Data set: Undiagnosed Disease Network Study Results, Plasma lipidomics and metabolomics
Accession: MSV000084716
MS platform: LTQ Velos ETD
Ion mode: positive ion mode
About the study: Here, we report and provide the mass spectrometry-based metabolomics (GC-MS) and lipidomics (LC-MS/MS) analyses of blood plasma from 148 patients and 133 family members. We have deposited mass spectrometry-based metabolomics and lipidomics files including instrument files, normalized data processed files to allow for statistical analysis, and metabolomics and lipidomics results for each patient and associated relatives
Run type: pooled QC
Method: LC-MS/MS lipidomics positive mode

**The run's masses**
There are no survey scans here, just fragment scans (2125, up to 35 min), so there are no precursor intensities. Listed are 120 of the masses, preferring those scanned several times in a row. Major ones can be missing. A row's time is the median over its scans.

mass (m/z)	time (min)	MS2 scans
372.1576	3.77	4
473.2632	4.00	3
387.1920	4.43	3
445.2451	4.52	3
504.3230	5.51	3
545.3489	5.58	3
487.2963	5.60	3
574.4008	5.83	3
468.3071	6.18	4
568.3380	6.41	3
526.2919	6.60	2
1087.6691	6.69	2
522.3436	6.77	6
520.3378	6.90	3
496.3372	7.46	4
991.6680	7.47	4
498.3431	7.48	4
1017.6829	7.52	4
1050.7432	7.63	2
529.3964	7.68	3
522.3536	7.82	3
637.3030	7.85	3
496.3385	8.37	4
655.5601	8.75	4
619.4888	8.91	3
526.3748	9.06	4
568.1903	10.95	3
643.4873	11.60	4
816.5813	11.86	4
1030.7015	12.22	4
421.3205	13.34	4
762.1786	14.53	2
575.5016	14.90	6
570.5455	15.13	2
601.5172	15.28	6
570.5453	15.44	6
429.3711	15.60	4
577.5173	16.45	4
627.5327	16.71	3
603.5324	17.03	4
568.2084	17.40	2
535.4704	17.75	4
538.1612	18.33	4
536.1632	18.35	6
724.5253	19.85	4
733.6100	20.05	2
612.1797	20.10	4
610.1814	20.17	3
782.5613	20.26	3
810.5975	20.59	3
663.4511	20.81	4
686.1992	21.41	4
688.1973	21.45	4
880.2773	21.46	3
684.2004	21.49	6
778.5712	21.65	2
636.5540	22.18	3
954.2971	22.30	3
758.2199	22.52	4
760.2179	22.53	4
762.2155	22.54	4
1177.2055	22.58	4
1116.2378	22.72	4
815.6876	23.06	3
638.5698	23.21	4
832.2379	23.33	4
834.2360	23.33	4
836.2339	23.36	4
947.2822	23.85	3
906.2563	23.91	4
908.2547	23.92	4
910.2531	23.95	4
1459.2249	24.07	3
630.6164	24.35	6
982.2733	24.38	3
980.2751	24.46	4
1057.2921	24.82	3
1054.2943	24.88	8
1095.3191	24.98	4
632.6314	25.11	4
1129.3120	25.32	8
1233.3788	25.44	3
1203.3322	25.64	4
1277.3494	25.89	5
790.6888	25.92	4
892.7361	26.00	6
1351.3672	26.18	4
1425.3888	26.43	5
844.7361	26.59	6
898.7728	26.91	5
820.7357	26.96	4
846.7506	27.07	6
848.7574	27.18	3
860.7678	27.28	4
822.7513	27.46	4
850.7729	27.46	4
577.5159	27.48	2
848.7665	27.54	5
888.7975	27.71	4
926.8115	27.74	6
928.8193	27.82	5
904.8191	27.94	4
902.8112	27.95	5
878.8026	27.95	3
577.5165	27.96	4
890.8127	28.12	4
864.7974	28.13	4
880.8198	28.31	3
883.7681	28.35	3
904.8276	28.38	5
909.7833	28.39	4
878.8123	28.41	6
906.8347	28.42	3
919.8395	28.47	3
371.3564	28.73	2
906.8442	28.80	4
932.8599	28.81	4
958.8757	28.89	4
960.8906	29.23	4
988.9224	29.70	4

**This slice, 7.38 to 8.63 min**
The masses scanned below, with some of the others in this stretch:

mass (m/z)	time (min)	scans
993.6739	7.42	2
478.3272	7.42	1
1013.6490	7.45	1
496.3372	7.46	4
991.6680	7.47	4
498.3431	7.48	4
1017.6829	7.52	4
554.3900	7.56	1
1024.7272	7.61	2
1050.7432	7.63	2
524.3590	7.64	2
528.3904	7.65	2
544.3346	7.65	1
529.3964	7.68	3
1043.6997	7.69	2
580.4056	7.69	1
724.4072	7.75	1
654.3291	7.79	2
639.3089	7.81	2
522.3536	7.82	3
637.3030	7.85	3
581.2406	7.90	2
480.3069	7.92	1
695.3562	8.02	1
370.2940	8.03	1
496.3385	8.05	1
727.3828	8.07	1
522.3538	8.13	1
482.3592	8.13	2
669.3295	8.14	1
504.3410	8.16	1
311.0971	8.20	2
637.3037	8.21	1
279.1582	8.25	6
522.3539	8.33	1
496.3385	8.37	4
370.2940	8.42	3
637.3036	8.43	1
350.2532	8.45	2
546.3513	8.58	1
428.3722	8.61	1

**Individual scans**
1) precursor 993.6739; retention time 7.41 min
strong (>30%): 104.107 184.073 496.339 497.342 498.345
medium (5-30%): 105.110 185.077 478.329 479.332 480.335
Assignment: Best ion formula, uncertain: C48H101N2O14P2+. The selected precursor is its M+2 isotope peak.

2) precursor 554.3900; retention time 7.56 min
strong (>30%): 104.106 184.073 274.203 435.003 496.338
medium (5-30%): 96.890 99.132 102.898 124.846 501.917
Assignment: Best ion formula, uncertain: C26H57N3O7P+. A better scan would help confirm this.
Fragment ions:
104.106 = C5H14NO+
184.073 = C5H15NO4P+
496.338 = C24H51NO7P+ loss of C2H6N2

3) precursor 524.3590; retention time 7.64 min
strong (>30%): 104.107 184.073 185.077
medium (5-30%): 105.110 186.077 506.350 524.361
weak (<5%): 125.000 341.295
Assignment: Best ion formula, uncertain: C26H53NO7P+. The selected precursor is its M+2 isotope peak.

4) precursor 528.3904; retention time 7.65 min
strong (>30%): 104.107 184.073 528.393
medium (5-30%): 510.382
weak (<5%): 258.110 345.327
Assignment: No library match. Formula: undetermined. Mass differences fit H2O to 510.382. Fragments with one fitting formula: 104.107 C5H14NO+.

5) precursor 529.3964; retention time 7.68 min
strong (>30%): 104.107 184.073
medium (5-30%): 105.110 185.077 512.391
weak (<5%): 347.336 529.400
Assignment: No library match. Ranked ion formulas (unconfirmed): C25H58N2O7P+ 0.42. Fragments with one fitting formula: 104.107 C5H14NO+.

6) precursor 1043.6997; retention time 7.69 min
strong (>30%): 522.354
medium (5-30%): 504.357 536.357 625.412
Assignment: Ion formula C52H105N2O14P2+; adduct and structure open. This ion alone may not settle the call. Some main peaks are unassigned, so the spectrum may be mixed.

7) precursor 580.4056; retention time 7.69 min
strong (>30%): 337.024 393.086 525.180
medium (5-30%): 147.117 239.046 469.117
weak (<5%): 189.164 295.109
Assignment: Best ion formula, uncertain: C28H59N3O7P+. A better scan would help confirm this. Some main peaks are unassigned, so the spectrum may be mixed.

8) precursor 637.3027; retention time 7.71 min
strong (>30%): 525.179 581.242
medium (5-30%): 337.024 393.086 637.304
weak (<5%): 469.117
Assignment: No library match. Ranked ion formulas (unconfirmed): C27H50NaO15+ 0.53. Top candidate: [M+Na]+ of C27H50O15. Under C27H50NaO15+: assigned ions: 581.242 C23H42NaO15+, 525.179 C19H34NaO15+, 393.086 C11H21O15+. Mass differences fit C4H8 to 581.242.

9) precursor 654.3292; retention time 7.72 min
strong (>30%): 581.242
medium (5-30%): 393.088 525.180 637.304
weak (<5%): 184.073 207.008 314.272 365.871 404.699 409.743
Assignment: Best ion formula, uncertain: C33H54NO8P2+.
Structure candidates for C33H50O8P2 [M+NH4]+, most likely first:
0.33 CC(C)(C)c1ccc(OP2(=O)OCC3(CO2)COP(=O)(Oc2ccc(C(C)(C)C)cc2C(C)(C)C)OC3)c(C(C)(C)C)c1
0.67 not listed
Fragment ions:
184.073 = C5H15NO4P+
525.180 = C25H35O8P2+
581.242 = C29H43O8P2+ loss of C4H11N
637.304 = C33H51O8P2+ loss of NH3

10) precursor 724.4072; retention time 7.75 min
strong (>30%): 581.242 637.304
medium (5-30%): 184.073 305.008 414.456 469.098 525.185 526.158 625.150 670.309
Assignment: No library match. Ranked ion formulas (unconfirmed): C34H62NO15+ 0.11.

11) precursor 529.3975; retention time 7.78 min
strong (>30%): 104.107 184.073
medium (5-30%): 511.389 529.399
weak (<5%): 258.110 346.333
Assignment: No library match. Ranked ion formulas (unconfirmed): C25H58N2O7P+ 0.30. Mass differences fit H2O to 511.389. Fragments with one fitting formula: 104.107 C5H14NO+.

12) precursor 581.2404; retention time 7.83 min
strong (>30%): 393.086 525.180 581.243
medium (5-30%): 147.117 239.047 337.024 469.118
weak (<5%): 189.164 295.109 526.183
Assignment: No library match. Ranked ion formulas (unconfirmed): C23H42NaO15+ 0.12. Mass differences fit C4H8 to 525.180. Fragments with one fitting formula: 147.117 C11H15+.

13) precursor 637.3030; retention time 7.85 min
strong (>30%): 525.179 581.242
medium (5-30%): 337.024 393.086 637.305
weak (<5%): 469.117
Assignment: Best ion formula, uncertain: C33H51O8P2+. This ion alone may not settle the call.
Fragment ions:
393.086 = C15H23O8P2+
525.179 = C25H35O8P2+
581.242 = C29H43O8P2+ loss of C4H8
637.305 = precursor

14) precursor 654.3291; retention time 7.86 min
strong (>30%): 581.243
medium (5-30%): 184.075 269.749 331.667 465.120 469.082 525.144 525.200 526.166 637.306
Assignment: Likely formula C33H50O8P2 ([M+NH4]+, ion C33H54NO8P2+). A better scan would help confirm this.
Structure candidates for C33H50O8P2 [M+NH4]+, most likely first:
0.28 CC(C)(C)c1ccc(OP2(=O)OCC3(CO2)COP(=O)(Oc2ccc(C(C)(C)C)cc2C(C)(C)C)OC3)c(C(C)(C)C)c1
0.72 not listed
Fragment ions:
184.075 = C12H10NO+
581.243 = C29H43O8P2+ loss of C4H11N
637.306 = C33H51O8P2+ loss of NH3

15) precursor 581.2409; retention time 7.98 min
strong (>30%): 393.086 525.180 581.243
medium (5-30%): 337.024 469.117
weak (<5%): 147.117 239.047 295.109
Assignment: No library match. Formula: undetermined. Mass differences fit C4H8 to 525.180. Fragments with one fitting formula: 147.117 C11H15+.

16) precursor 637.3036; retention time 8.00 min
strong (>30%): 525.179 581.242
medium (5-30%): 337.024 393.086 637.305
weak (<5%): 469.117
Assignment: Comes out with scan 14, and the two masses fit one molecule, C33H50O8P2, as [M+NH4]+ there and [M+H]+ here. The ion is then C33H51O8P2+.
Fragment ions:
393.086 = C15H23O8P2+
525.179 = C25H35O8P2+
581.242 = C29H43O8P2+ loss of C4H8
637.305 = precursor

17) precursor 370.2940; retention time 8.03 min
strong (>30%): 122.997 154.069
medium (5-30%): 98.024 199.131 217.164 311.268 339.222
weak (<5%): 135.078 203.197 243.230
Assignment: Best ion formula, uncertain: C21H40NO4+. A better scan would help confirm this. Some main peaks are unassigned, so the spectrum may be mixed.

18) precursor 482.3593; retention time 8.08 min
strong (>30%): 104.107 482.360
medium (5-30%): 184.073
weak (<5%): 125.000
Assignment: Likely the lipid LPC O-16:0 (C24H52NO6P, [M+H]+).
Fragment ions:
104.107 = C5H14NO+
125.000 = C2H6O4P+
184.073 = C5H15NO4P+
482.360 = precursor

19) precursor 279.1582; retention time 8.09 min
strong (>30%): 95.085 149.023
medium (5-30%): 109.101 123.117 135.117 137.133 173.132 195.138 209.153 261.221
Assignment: Likely formula C16H22O4 ([M+H]+, ion C16H23O4+). A better scan would help confirm this.
Structure candidates for C16H22O4 [M+H]+, most likely first:
0.13 Dibutyl phthalate, CCCCOC(=O)c1ccccc1C(=O)OCCCC
0.87 not listed
Fragment ions:
95.085 = C7H11+
109.101 = C8H13+
123.117 = C9H15+
135.117 = C10H15+
137.133 = C10H17+
149.023 = C8H5O3+
173.132 = C13H17+
195.138 = C12H19O2+ loss of C4H4O2
209.153 = C13H21O2+ loss of C3H2O2

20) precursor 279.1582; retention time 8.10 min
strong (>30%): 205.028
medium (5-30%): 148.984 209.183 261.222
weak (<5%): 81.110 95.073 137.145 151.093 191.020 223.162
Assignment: Ion formula C16H23O4+; adduct and structure open. A better scan would help confirm this. Some main peaks are unassigned, so the spectrum may be mixed.

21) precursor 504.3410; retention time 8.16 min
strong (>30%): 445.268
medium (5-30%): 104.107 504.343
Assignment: Appears at about the same time as scan 18, and the two masses fit one molecule, C24H52NO6P, as [M+H]+ there and [M+Na]+ here. A weak lead: LPC O-16:0, C24H52NO6P, [M+Na]+.
Fragment ions:
104.107 = C5H14NO+
445.268 = C21H43NaO6P+ loss of C3H9N
504.343 = precursor

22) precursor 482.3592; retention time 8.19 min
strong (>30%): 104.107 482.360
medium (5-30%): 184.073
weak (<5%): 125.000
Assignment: Likely the lipid LPC O-16:0 (C24H52NO6P, [M+H]+).
Fragment ions:
104.107 = C5H14NO+
184.073 = C5H15NO4P+
482.360 = precursor

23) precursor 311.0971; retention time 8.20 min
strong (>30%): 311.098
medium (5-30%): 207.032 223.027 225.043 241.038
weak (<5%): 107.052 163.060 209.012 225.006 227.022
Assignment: Reads as siloxane background ion.

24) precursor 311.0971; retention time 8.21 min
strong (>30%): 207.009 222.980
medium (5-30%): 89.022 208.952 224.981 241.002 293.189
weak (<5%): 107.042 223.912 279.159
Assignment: Reads as siloxane background ion. A better scan would help confirm this.

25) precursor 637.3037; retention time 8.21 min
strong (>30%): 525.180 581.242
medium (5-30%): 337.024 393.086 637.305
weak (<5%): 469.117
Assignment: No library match. Ranked ion formulas (unconfirmed): C29H49O15+ 0.78. Top candidate: [M+H]+ of C29H48O15. Under C29H49O15+: assigned ions: 581.242 C25H41O15+, 525.180 C21H33O15+, 393.086 C11H21O15+. Mass differences fit C4H8 to 581.242.

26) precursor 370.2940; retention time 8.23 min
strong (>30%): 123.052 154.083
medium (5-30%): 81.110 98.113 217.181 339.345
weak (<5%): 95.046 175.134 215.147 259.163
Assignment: Best ion formula, uncertain: C21H40NO4+. A better scan would help confirm this.

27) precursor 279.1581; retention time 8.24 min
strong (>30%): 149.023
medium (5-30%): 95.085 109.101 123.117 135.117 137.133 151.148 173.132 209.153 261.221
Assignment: Likely formula C16H22O4 ([M+H]+, ion C16H23O4+). Class: Benzene and substituted derivatives.
Fragment ions:
95.085 = C7H11+
109.101 = C8H13+
123.117 = C9H15+
135.117 = C10H15+
137.133 = C10H17+
149.023 = C8H5O3+
151.148 = C11H19+
173.132 = C13H17+
209.153 = C13H21O2+ loss of C3H2O2

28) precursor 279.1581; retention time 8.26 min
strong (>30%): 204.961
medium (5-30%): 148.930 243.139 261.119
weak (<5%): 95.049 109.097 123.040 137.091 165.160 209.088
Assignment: Ion formula C16H23O4+; adduct and structure open. A better scan would help confirm this. Some main peaks are unassigned, so the spectrum may be mixed.

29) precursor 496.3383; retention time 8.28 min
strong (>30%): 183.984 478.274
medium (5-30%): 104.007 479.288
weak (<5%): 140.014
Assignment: Ion formula C24H51NO7P+; adduct and structure open. A better scan would help confirm this. Some main peaks are unassigned, so the spectrum may be mixed.

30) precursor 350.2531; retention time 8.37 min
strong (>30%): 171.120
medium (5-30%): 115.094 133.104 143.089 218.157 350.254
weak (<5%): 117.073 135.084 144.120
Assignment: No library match. Ranked ion formulas (unconfirmed): C18H40NOS2+ 0.12.

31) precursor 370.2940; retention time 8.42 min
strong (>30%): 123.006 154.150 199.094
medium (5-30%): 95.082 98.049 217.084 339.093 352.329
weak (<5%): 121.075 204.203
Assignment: Best ion formula, uncertain: C21H40NO4+. A better scan would help confirm this. Some main peaks are unassigned, so the spectrum may be mixed.

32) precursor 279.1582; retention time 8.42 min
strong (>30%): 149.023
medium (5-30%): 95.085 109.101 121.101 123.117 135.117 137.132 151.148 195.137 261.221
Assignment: Likely formula C16H22O4 ([M+H]+, ion C16H23O4+).
Fragment ions:
95.085 = C7H11+
109.101 = C8H13+
121.101 = C9H13+
123.117 = C9H15+
135.117 = C10H15+
137.132 = C10H17+
149.023 = C8H5O3+
151.148 = C11H19+
195.137 = C12H19O2+ loss of C4H4O2

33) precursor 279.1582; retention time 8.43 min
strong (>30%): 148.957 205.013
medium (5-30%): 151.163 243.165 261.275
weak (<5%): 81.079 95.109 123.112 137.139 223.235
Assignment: Ion formula C16H23O4+; adduct and structure open. A better scan would help confirm this. Some main peaks are unassigned, so the spectrum may be mixed.

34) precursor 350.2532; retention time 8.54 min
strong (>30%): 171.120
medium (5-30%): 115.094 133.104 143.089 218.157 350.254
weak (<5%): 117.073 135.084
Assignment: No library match. Ranked ion formulas (unconfirmed): C18H40NOS2+ 0.13.

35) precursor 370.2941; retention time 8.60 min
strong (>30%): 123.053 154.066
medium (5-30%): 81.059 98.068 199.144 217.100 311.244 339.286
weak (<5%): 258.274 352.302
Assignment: Best ion formula, uncertain: C21H40NO4+. A better scan would help confirm this.

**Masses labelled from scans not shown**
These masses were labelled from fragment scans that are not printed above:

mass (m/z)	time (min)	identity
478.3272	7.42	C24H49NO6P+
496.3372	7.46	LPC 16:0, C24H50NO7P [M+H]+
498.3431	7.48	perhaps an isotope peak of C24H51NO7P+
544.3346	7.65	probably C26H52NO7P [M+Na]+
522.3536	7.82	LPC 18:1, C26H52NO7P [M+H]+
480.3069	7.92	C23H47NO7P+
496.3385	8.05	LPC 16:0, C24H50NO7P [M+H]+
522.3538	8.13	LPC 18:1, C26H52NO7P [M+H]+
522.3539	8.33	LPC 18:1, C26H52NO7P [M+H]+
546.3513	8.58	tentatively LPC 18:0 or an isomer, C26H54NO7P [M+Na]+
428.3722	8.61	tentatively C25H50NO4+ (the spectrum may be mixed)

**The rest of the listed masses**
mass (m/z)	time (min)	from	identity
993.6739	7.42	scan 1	perhaps an isotope peak of C48H101N2O14P2+
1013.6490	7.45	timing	probably [2M+Na]+ of the molecule that gives 496.3372 (LPC 16:0)
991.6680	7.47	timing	probably [2M+H]+ of the molecule that gives 496.3372 (LPC 16:0)
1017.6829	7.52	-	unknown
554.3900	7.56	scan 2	tentatively C26H57N3O7P+
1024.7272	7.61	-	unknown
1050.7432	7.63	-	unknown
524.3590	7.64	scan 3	perhaps an isotope peak of C26H53NO7P+
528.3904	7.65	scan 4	unknown
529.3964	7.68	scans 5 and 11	unknown
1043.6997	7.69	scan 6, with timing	probably [2M+H]+ of the molecule that gives 544.3346 (C26H52NO7P)
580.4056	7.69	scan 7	tentatively C28H59N3O7P+ (the spectrum may be mixed)
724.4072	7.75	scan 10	unknown
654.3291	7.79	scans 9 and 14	probably C33H50O8P2 [M+NH4]+
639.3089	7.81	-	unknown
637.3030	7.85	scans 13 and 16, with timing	probably [M+H]+ of the molecule that gives 654.3291 (C33H50O8P2)
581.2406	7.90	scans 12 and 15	unknown
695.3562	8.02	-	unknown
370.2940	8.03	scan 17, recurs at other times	tentatively C21H40NO4+ (the spectrum may be mixed) (perhaps background, or a peak's tail)
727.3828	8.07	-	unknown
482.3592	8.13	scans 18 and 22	likely LPC O-16:0, C24H52NO6P [M+H]+
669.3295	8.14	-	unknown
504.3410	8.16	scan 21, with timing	probably [M+Na]+ of the molecule that gives 482.3592 (likely LPC O-16:0)
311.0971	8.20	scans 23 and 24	probably a siloxane background ion
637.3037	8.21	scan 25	unknown
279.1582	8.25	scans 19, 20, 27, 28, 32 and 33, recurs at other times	probably C16H22O4 [M+H]+ (perhaps background, or a peak's tail)
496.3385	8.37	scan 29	probably C24H51NO7P+ (the spectrum may be mixed)
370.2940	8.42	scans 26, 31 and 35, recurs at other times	tentatively C21H40NO4+ (perhaps background, or a peak's tail)
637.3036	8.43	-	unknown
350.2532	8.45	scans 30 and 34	unknown

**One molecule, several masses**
- At 7.46 min, 3 masses probably come from one molecule, LPC 16:0 (C24H50NO7P): 496.3372 [M+H]+, 991.6680 [2M+H]+ and 1013.6490 [2M+Na]+.
- At 7.65 min, 2 masses probably come from one molecule, C26H52NO7P: 544.3346 [M+Na]+ and 1043.6997 [2M+H]+.
- At 7.79 min, 2 masses probably come from one molecule, C33H50O8P2: 654.3291 [M+NH4]+ and 637.3030 [M+H]+.
- At 8.13 min, 2 masses probably come from one molecule, likely LPC O-16:0 (C24H52NO6P): 482.3592 [M+H]+ and 504.3410 [M+Na]+.